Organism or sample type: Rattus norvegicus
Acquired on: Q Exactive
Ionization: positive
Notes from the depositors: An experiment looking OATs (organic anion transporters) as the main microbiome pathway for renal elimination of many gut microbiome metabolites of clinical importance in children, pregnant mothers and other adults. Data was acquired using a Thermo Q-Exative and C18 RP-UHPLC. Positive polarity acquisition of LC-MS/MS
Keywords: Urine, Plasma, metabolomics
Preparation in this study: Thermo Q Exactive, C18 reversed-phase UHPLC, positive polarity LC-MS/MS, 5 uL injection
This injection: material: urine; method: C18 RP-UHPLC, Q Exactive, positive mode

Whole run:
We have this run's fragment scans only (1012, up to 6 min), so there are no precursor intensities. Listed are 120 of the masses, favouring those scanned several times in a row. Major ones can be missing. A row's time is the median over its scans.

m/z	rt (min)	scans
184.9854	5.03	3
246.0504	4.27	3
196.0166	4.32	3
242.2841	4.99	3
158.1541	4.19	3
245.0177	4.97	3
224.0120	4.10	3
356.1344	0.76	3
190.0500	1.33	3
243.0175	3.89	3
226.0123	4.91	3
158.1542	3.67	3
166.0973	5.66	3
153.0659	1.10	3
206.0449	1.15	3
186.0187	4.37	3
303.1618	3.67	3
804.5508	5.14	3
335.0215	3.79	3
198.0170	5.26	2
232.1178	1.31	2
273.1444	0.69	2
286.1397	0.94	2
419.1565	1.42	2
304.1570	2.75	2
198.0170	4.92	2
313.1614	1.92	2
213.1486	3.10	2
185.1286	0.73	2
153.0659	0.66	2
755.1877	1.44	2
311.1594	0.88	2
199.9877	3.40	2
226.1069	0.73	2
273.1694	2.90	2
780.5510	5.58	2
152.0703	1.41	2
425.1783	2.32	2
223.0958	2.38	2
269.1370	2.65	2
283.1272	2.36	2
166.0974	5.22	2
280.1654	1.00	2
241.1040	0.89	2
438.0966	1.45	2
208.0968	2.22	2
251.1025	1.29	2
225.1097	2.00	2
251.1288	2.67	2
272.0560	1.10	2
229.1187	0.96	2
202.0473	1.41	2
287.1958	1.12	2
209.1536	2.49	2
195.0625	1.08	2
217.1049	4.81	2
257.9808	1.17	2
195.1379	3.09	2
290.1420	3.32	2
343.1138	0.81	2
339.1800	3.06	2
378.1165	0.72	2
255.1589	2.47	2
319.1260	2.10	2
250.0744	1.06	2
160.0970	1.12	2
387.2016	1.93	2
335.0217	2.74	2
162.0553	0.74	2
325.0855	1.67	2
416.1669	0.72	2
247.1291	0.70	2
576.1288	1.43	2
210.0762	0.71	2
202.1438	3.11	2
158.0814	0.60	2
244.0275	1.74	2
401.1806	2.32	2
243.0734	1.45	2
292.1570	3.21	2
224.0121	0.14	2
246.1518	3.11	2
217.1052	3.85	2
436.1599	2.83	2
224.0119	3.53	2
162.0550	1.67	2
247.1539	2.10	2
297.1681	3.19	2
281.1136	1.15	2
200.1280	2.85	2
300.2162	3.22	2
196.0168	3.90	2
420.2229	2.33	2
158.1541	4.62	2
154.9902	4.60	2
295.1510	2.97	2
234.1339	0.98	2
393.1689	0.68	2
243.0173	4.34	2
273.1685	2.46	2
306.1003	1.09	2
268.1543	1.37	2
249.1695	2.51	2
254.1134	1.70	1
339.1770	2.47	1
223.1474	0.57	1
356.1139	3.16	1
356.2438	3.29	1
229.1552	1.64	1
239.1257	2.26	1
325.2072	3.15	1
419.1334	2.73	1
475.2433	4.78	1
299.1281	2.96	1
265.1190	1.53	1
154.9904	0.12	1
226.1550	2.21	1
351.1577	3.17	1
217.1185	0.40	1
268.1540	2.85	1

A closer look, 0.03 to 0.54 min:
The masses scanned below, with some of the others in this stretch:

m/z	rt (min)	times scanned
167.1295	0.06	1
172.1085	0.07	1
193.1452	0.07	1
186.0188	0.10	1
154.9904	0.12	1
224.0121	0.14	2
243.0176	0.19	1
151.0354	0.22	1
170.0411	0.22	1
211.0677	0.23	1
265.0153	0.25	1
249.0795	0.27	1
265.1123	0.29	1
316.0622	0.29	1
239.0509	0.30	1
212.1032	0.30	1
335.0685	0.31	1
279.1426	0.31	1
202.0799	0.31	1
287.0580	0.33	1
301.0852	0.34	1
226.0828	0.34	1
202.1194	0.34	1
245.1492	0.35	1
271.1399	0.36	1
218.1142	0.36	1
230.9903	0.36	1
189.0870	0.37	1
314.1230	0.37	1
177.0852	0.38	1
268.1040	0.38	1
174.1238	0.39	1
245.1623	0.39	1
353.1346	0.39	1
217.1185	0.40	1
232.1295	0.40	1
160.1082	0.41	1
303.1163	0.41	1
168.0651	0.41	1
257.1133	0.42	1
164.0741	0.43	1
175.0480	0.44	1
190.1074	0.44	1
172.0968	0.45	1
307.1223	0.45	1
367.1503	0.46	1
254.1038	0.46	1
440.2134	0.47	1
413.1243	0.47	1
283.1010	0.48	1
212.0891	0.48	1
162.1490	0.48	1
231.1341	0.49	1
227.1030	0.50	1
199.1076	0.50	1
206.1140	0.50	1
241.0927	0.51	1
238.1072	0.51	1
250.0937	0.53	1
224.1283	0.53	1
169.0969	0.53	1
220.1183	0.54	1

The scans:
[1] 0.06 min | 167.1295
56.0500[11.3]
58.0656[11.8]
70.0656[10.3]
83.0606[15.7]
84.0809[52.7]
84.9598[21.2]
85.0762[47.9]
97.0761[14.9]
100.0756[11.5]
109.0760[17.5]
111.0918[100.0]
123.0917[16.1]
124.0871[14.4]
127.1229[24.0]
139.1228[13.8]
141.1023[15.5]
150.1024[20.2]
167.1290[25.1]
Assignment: Composition C8H15N4+; not identified further. Confidence 1.00.
Peak formulas, by exact mass:
- 56.0500: C3H6N+
- 58.0656: C3H8N+
- 70.0656: C4H8N+
- 83.0606: C4H7N2+
- 84.0809: C5H10N+
- 85.0762: C4H9N2+
- 97.0761: C5H9N2+
- 109.0760: C6H9N2+
- 111.0918: C6H11N2+
- 123.0917: C7H11N2+
- 124.0871: C6H10N3+
- 127.1229: C7H15N2+
- 150.1024: C8H12N3+
- 167.1290: precursor

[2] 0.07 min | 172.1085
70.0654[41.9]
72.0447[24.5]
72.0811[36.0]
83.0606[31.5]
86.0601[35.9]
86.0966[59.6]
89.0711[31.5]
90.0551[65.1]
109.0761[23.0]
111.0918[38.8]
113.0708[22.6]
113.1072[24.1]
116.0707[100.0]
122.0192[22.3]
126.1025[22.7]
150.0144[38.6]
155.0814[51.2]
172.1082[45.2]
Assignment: Ion formula probably C7H14N3O2+. Confidence 0.73.
Peak formulas, by exact mass:
- 70.0654: C4H8N+
- 72.0447: C3H6NO+
- 72.0811: C4H10N+
- 83.0606: C4H7N2+
- 86.0601: C4H8NO+
- 86.0966: C5H12N+
- 89.0711: C3H9N2O+
- 90.0551: C3H8NO2+
- 109.0761: C6H9N2+
- 111.0918: C6H11N2+
- 113.0708: C5H9N2O+
- 113.1072: C6H13N2+
- 116.0707: C5H10NO2+
- 126.1025: C6H12N3+
- 155.0814: C7H11N2O2+
- 172.1082: precursor

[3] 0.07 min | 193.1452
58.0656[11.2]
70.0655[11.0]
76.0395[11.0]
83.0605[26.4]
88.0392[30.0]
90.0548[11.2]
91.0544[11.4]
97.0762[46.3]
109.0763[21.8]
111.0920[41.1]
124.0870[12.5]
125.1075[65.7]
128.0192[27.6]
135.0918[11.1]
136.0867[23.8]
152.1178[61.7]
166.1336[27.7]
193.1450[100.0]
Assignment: Composition C10H17N4+; not identified further. This ion alone may not settle the call. Confidence 0.92.
Peak formulas, by exact mass:
- 58.0656: C3H8N+
- 70.0655: C4H8N+
- 83.0605: C4H7N2+
- 91.0544: C7H7+
- 97.0762: C5H9N2+
- 109.0763: C6H9N2+
- 111.0920: C6H11N2+
- 124.0870: C6H10N3+
- 125.1075: C7H13N2+
- 135.0918: C8H11N2+
- 136.0867: C7H10N3+
- 152.1178: C8H14N3+
- 166.1336: C9H16N3+
- 193.1450: precursor

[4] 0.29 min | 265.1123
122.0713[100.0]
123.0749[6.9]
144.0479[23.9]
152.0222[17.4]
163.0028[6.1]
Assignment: Composition C12H17N4OS+; not identified further. Confidence 1.00.
Peak formulas, by exact mass:
- 122.0713: C6H8N3+
- 144.0479: C6H10NOS+

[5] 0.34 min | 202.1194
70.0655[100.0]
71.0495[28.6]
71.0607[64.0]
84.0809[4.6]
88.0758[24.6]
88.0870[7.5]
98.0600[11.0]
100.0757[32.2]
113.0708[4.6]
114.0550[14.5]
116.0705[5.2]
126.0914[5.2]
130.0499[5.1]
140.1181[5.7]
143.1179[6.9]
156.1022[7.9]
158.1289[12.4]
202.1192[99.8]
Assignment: C8H16N3O3+; most likely C8H15N3O3 as [M+H]+. No structure assigned. Confidence 0.76.
Peak formulas, by exact mass:
- 70.0655: C4H8N+
- 71.0495: C4H7O+
- 71.0607: C3H7N2+
- 84.0809: C5H10N+
- 88.0758: C4H10NO+
- 88.0870: C3H10N3+
- 98.0600: C5H8NO+
- 100.0757: C5H10NO+
- 113.0708: C5H9N2O+
- 114.0550: C5H8NO2+
- 116.0705: C5H10NO2+
- 126.0914: C7H12NO+
- 130.0499: C5H8NO3+
- 140.1181: C7H14N3+
- 143.1179: C7H15N2O+
- 158.1289: C7H16N3O+
- 202.1192: precursor

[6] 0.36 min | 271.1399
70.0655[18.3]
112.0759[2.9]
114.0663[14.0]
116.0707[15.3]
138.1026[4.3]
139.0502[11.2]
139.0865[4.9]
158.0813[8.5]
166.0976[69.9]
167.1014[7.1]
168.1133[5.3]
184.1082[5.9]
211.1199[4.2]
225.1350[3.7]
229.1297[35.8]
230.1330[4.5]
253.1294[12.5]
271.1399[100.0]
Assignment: C11H19N4O4+; most likely C11H18N4O4 as [M+H]+. No structure assigned. Confidence 0.97. Class: Carboxylic acids and derivatives.
Peak formulas, by exact mass:
- 70.0655: C4H8N+
- 112.0759: C6H10NO+
- 114.0663: C4H8N3O+
- 116.0707: C5H10NO2+
- 138.1026: C7H12N3+
- 139.0502: C6H7N2O2+
- 139.0865: C7H11N2O+
- 158.0813: C7H12NO3+
- 166.0976: C8H12N3O+
- 168.1133: C8H14N3O+
- 184.1082: C8H14N3O2+
- 211.1199: C9H15N4O2+
- 225.1350: C10H17N4O2+
- 229.1297: C9H17N4O3+
- 253.1294: C11H17N4O3+
- 271.1399: precursor
Possible structures for C11H18N4O4 [M+H]+ (probability):
- 20% CC(=O)NC(CCCN=C1NC(=O)C(C)N1)C(=O)O (in silico)
- 80% not listed

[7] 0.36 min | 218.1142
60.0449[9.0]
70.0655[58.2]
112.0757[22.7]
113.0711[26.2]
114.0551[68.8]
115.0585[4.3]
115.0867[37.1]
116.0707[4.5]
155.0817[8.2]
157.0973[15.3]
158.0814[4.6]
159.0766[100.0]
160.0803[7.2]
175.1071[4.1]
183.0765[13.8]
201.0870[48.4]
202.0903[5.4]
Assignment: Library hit: Acetylcitrulline; C8H15N3O4; [M+H]+; CC(=O)NC(CCCNC(N)=O)C(=O)O. Class: Organic acids and derivatives > Carboxylic acids and derivatives.
Peak formulas, by exact mass:
- 60.0449: C2H6NO+
- 70.0655: C4H8N+
- 113.0711: C5H9N2O+
- 114.0551: C5H8NO2+
- 115.0867: C5H11N2O+
- 155.0817: C7H11N2O2+
- 157.0973: C7H13N2O2+
- 158.0814: C7H12NO3+ (*CCCC(NC(C)=O)C(=O)O)
- 159.0766: C6H11N2O3+ (*C(CCCNC(N)=O)C(=O)O)
- 183.0765: C8H11N2O3+
- 201.0870: C8H13N2O4+

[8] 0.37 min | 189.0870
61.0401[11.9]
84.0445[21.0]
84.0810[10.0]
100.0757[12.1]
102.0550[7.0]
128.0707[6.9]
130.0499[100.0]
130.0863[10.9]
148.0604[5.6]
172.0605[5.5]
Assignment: Composition C7H13N2O4+; not identified further. Confidence 1.00.
Peak formulas, by exact mass:
- 84.0445: C4H6NO+
- 84.0810: C5H10N+
- 100.0757: C5H10NO+
- 102.0550: C4H8NO2+
- 128.0707: C6H10NO2+
- 130.0499: C5H8NO3+
- 130.0863: C6H12NO2+
- 148.0604: C5H10NO4+
- 172.0605: C7H10NO4+

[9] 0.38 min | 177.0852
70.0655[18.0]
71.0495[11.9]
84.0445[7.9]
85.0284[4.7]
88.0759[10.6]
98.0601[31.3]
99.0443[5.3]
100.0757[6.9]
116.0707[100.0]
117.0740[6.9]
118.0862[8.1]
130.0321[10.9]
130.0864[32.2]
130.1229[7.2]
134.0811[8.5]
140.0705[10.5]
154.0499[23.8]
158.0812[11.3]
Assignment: Low-mass fragments fit 134.0811 C5H12NO3+, 130.0864 C6H12NO2+, 118.0862 C5H12NO2+, 116.0707 C5H10NO2+, 99.0443 C5H7O2+, 98.0601 C5H8NO+, 88.0759 C4H10NO+, 84.0445 C4H6NO+.

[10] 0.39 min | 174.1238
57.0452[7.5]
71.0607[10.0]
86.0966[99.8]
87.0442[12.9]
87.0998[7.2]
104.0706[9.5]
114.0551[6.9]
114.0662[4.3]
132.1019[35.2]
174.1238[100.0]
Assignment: C7H16N3O2+; most likely C7H15N3O2 as [M+H]+. No structure assigned. Confidence 0.95. Class: Carboxylic acids and derivatives.
Peak formulas, by exact mass:
- 57.0452: C2H5N2+
- 71.0607: C3H7N2+
- 86.0966: C5H12N+
- 87.0442: C4H7O2+
- 104.0706: C4H10NO2+
- 114.0551: C5H8NO2+
- 114.0662: C4H8N3O+
- 132.1019: C6H14NO2+
- 174.1238: precursor
Possible structures for C7H15N3O2 [M+H]+ (probability):
- 15% N-amidino-leucine, CC(C)CC(NC(=N)N)C(=O)O
- 6% N-amidino-isoleucine, CCC(C)C(NC(=N)N)C(=O)O
- 5% CN=C(NC)NCCCC(=O)O (in silico)
- 4% CC(C)C(C(=O)O)N(C)C(=N)N (in silico)
- 70% not listed

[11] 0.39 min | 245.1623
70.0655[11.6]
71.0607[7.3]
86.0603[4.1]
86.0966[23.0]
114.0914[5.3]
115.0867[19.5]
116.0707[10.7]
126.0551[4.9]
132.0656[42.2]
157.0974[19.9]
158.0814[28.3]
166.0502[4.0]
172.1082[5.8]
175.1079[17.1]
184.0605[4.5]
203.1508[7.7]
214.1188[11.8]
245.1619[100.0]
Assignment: C10H21N4O3+; most likely C10H20N4O3 as [M+H]+. No structure assigned. Confidence 0.92. Class: Carboxylic acids and derivatives.
Peak formulas, by exact mass:
- 70.0655: C4H8N+
- 71.0607: C3H7N2+
- 86.0603: C4H8NO+
- 86.0966: C5H12N+
- 114.0914: C6H12NO+
- 115.0867: C5H11N2O+
- 116.0707: C5H10NO2+
- 126.0551: C6H8NO2+
- 132.0656: C5H10NO3+
- 157.0974: C7H13N2O2+
- 158.0814: C7H12NO3+
- 172.1082: C7H14N3O2+
- 175.1079: C7H15N2O3+
- 203.1508: C8H19N4O2+
- 214.1188: C9H16N3O3+
- 245.1619: precursor
Possible structures for C10H20N4O3 [M+H]+ (probability):
- 23% CN=C(NC)NCCCC(NC(C)=O)C(=O)O (in silico)
- 77% not listed

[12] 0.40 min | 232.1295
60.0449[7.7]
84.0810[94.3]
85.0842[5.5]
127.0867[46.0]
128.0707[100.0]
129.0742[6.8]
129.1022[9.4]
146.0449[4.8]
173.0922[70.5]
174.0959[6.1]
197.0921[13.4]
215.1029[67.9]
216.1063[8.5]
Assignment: Composition C9H18N3O4+; not identified further. Confidence 1.00.
Peak formulas, by exact mass:
- 60.0449: C2H6NO+
- 84.0810: C5H10N+
- 127.0867: C6H11N2O+
- 128.0707: C6H10NO2+
- 129.1022: C6H13N2O+
- 146.0449: C5H8NO4+
- 173.0922: C7H13N2O3+
- 197.0921: C9H13N2O3+
- 215.1029: C9H15N2O4+

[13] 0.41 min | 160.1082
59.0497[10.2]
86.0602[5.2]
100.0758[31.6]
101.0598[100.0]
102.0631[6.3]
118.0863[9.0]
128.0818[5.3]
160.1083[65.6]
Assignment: C6H14N3O2+; most likely C6H13N3O2 as [M+H]+. No structure assigned. Confidence 0.97. Class: Carboxylic acids and derivatives.
Peak formulas, by exact mass:
- 59.0497: C3H7O+
- 86.0602: C4H8NO+
- 100.0758: C5H10NO+
- 101.0598: C5H9O2+
- 118.0863: C5H12NO2+
- 128.0818: C5H10N3O+
- 160.1083: precursor
Possible structures for C6H13N3O2 [M+H]+ (probability):
- 37% Guanidinobutyric acid methyl ester, COC(=O)CCCNC(=N)N
- 7% delta-guanidinovaleric acid, N=C(N)NCCCCC(=O)O
- 56% not listed

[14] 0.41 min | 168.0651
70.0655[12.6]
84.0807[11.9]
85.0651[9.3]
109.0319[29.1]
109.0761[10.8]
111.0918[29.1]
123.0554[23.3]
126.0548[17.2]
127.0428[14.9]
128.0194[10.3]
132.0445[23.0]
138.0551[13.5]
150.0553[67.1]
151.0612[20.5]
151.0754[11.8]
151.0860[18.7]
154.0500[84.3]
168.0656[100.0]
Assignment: Composition C8H10NO3+; not identified further. May be an in-source fragment. Confidence 0.92.
Peak formulas, by exact mass:
- 70.0655: C4H8N+
- 84.0807: C5H10N+
- 85.0651: C5H9O+
- 126.0548: C6H8NO2+
- 132.0445: C8H6NO+
- 138.0551: C7H8NO2+
- 150.0553: C8H8NO2+
- 154.0500: C7H8NO3+
- 168.0656: precursor

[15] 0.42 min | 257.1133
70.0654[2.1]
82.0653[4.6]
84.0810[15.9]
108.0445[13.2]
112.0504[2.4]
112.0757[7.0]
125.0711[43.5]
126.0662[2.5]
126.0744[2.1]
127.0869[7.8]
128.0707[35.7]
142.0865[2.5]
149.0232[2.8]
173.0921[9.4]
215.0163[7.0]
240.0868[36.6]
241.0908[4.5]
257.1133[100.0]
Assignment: C11H17N2O5+; most likely C11H16N2O5 as [M+H]+. No structure assigned. Confidence 0.78.
Peak formulas, by exact mass:
- 70.0654: C4H8N+
- 82.0653: C5H8N+
- 84.0810: C5H10N+
- 108.0445: C6H6NO+
- 112.0757: C6H10NO+
- 125.0711: C6H9N2O+
- 127.0869: C6H11N2O+
- 128.0707: C6H10NO2+
- 142.0865: C7H12NO2+
- 149.0232: C8H5O3+
- 173.0921: C7H13N2O3+
- 240.0868: C11H14NO5+
- 257.1133: precursor
Possible structures for C11H16N2O5 [M+H]+ (probability):
- 38% 1-(beta-Ribofuranosyl)-1,4-dihydronicotinamide, NC(=O)C1=CN(C2OC(CO)C(O)C2O)C=CC1
- 3% O=C(NC1OC(CO)C(O)C1O)C1C=NC=CC1
- 59% not listed

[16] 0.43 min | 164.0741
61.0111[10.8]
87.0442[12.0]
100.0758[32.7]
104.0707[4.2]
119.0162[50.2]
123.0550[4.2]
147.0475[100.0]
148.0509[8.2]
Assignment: Composition C6H14NO2S+; not identified further. Confidence 0.99.
Peak formulas, by exact mass:
- 61.0111: C2H5S+
- 87.0442: C4H7O2+
- 100.0758: C5H10NO+
- 104.0707: C4H10NO2+
- 119.0162: C4H7O2S+
- 147.0475: C6H11O2S+

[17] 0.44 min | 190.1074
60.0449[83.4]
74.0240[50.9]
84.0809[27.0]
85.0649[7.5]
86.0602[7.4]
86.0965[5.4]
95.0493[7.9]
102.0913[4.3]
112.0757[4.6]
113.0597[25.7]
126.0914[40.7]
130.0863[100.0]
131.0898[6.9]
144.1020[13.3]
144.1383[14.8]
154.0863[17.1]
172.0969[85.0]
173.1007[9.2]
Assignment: Composition C8H16NO4+; not identified further. Confidence 1.00. Class: Carboxylic acids and derivatives.
Peak formulas, by exact mass:
- 60.0449: C2H6NO+
- 74.0240: C2H4NO2+
- 84.0809: C5H10N+
- 85.0649: C5H9O+
- 86.0602: C4H8NO+
- 86.0965: C5H12N+
- 95.0493: C6H7O+
- 102.0913: C5H12NO+
- 112.0757: C6H10NO+
- 113.0597: C6H9O2+
- 126.0914: C7H12NO+
- 130.0863: C6H12NO2+
- 144.1020: C7H14NO2+
- 154.0863: C8H12NO2+
- 172.0969: C8H14NO3+

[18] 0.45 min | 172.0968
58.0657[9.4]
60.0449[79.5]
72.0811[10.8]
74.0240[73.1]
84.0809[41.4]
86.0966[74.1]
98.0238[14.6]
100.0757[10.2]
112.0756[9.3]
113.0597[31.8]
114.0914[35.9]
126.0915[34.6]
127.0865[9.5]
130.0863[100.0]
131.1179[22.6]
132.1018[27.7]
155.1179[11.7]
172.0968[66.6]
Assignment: Composition C8H14NO3+; not identified further. Confidence 1.00.
Peak formulas, by exact mass:
- 58.0657: C3H8N+
- 60.0449: C2H6NO+
- 72.0811: C4H10N+
- 74.0240: C2H4NO2+
- 84.0809: C5H10N+
- 86.0966: C5H12N+
- 98.0238: C4H4NO2+
- 100.0757: C5H10NO+
- 112.0756: C6H10NO+
- 113.0597: C6H9O2+
- 114.0914: C6H12NO+
- 126.0915: C7H12NO+
- 130.0863: C6H12NO2+
- 172.0968: precursor

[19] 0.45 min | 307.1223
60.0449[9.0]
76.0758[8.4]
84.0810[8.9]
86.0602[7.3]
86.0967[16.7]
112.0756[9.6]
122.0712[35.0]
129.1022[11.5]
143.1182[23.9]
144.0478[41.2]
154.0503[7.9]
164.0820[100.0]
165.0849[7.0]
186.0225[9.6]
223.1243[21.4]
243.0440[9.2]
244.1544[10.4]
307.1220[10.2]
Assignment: C14H19N4O2S+; most likely C14H19N4O2S as [M]+. No structure assigned. Confidence 0.98.
Peak formulas, by exact mass:
- 60.0449: C2H6NO+
- 76.0758: C3H10NO+
- 84.0810: C5H10N+
- 86.0602: C4H8NO+
- 86.0967: C5H12N+
- 112.0756: C6H10NO+
- 122.0712: C6H8N3+
- 129.1022: C6H13N2O+
- 143.1182: C7H15N2O+
- 144.0478: C6H10NOS+
- 164.0820: C8H10N3O+
- 307.1220: precursor
Possible structures for C14H19N4O2S [M]+ (probability):
- 9% CC(=O)OCCc1sc[n+](Cc2cnc(C)nc2N)c1C
- 7% CC(=O)Nc1nc(C)ncc1C[n+]1csc(CCO)c1C (in silico)
- 4% CC(=O)Nc1ccc(C[n+]2csc(CCO)c2C)c(N)n1
- 80% not listed

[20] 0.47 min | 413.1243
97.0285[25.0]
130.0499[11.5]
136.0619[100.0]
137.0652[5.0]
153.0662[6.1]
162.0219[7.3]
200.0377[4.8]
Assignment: C15H21N6O6S+; most likely C15H20N6O6S as [M+H]+. No structure assigned. Confidence 0.99. Class: 5'-deoxyribonucleosides.
Peak formulas, by exact mass:
- 97.0285: C5H5O2+
- 130.0499: C5H8NO3+
- 136.0619: C5H6N5+
- 153.0662: C7H9N2O2+
- 162.0219: C5H8NO3S+
- 200.0377: C8H10NO3S+
Possible structures for C15H20N6O6S [M+H]+ (probability):
- 22% CC(=O)NC(CSCC1OC(n2cnc3c(N)ncnc32)C(O)C1O)C(=O)O (in silico)
- 78% not listed

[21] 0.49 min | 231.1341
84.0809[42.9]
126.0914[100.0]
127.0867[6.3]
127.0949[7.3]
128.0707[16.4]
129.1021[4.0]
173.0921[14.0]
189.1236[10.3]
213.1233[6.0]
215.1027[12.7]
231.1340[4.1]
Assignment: Composition C10H19N2O4+; not identified further. Confidence 1.00.
Peak formulas, by exact mass:
- 84.0809: C5H10N+
- 126.0914: C7H12NO+
- 127.0867: C6H11N2O+
- 128.0707: C6H10NO2+
- 129.1021: C6H13N2O+
- 173.0921: C7H13N2O3+
- 189.1236: C8H17N2O3+
- 213.1233: C10H17N2O3+
- 215.1027: C9H15N2O4+
- 231.1340: precursor

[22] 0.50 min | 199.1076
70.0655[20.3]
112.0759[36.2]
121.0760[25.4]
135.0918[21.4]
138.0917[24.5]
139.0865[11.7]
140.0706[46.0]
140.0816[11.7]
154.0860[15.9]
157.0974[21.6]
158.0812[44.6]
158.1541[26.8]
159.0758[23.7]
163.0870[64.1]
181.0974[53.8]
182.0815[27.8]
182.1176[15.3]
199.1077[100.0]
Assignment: Composition C9H15N2O3+; not identified further. Confidence 0.99.
Peak formulas, by exact mass:
- 70.0655: C4H8N+
- 112.0759: C6H10NO+
- 121.0760: C7H9N2+
- 135.0918: C8H11N2+
- 138.0917: C8H12NO+
- 139.0865: C7H11N2O+
- 140.0706: C7H10NO2+
- 154.0860: C8H12NO2+
- 157.0974: C7H13N2O2+
- 158.0812: C7H12NO3+
- 159.0758: C6H11N2O3+
- 163.0870: C9H11N2O+
- 181.0974: C9H13N2O2+
- 182.0815: C9H12NO3+
- 199.1077: precursor

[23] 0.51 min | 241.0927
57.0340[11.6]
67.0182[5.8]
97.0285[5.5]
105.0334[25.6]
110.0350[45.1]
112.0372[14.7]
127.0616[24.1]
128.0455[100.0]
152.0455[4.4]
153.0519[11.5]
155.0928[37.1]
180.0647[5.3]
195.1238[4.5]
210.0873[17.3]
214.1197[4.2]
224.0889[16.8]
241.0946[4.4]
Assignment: Composition C9H13N4O4+; not identified further. Confidence 1.00.
Peak formulas, by exact mass:
- 57.0340: C3H5O+
- 67.0182: C4H3O+
- 97.0285: C5H5O2+
- 105.0334: C7H5O+
- 110.0350: C4H4N3O+
- 127.0616: C4H7N4O+
- 128.0455: C4H6N3O2+
- 152.0455: C6H6N3O2+
- 155.0928: C6H11N4O+
- 241.0946: precursor

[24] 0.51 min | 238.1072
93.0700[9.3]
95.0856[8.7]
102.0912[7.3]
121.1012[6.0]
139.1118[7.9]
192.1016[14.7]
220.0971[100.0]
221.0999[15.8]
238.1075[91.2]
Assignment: Composition C12H16NO4+; not identified further. Confidence 0.98.
Peak formulas, by exact mass:
- 93.0700: C7H9+
- 95.0856: C7H11+
- 102.0912: C5H12NO+
- 121.1012: C9H13+
- 139.1118: C9H15O+
- 192.1016: C11H14NO2+
- 220.0971: C12H14NO3+
- 238.1075: precursor

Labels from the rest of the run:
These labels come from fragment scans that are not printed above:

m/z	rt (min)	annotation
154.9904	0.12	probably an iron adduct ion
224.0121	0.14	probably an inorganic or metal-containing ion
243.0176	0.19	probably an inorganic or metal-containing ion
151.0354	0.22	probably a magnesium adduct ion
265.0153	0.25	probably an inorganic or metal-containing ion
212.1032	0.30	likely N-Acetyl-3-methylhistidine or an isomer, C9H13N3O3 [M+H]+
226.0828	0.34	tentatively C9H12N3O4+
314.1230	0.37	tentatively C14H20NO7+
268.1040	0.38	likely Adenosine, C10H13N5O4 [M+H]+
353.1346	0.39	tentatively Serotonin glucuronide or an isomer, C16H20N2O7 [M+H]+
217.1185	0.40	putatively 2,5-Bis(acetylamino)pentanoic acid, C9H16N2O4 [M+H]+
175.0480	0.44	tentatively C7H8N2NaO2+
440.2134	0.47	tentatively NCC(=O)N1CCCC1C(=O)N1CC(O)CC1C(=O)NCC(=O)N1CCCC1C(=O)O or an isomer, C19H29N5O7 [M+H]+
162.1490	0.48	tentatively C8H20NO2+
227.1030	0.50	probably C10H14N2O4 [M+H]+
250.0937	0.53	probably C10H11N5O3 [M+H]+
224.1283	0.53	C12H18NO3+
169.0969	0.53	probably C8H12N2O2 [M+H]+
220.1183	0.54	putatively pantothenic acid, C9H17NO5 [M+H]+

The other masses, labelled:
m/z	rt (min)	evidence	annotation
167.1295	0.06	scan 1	C8H15N4+
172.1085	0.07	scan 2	tentatively C7H14N3O2+
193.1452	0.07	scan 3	probably C10H17N4+
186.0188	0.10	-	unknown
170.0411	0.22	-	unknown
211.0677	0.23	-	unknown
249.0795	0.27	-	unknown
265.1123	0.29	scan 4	C12H17N4OS+
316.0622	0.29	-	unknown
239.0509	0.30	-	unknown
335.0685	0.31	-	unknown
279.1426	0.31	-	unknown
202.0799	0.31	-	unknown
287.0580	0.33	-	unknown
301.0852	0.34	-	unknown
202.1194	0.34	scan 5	probably C8H15N3O3 [M+H]+
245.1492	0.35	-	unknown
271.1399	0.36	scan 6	probably C11H18N4O4 [M+H]+
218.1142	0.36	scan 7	putatively Acetylcitrulline, C8H15N3O4 [M+H]+
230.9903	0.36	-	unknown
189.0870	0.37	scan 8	C7H13N2O4+
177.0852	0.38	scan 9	unknown
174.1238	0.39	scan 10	probably C7H15N3O2 [M+H]+
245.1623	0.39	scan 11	probably C10H20N4O3 [M+H]+
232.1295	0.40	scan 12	C9H18N3O4+
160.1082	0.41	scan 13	probably C6H13N3O2 [M+H]+
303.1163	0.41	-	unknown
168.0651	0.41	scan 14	C8H10NO3+
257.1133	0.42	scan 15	probably C11H16N2O5 [M+H]+
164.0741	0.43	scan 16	C6H14NO2S+
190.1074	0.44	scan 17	C8H16NO4+
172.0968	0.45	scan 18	C8H14NO3+
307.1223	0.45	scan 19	probably C14H19N4O2S [M]+
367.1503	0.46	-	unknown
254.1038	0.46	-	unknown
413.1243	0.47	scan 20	probably C15H20N6O6S [M+H]+
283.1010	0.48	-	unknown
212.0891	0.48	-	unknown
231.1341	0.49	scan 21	C10H19N2O4+
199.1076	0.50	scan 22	C9H15N2O3+
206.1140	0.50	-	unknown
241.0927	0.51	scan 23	C9H13N4O4+
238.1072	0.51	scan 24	C12H16NO4+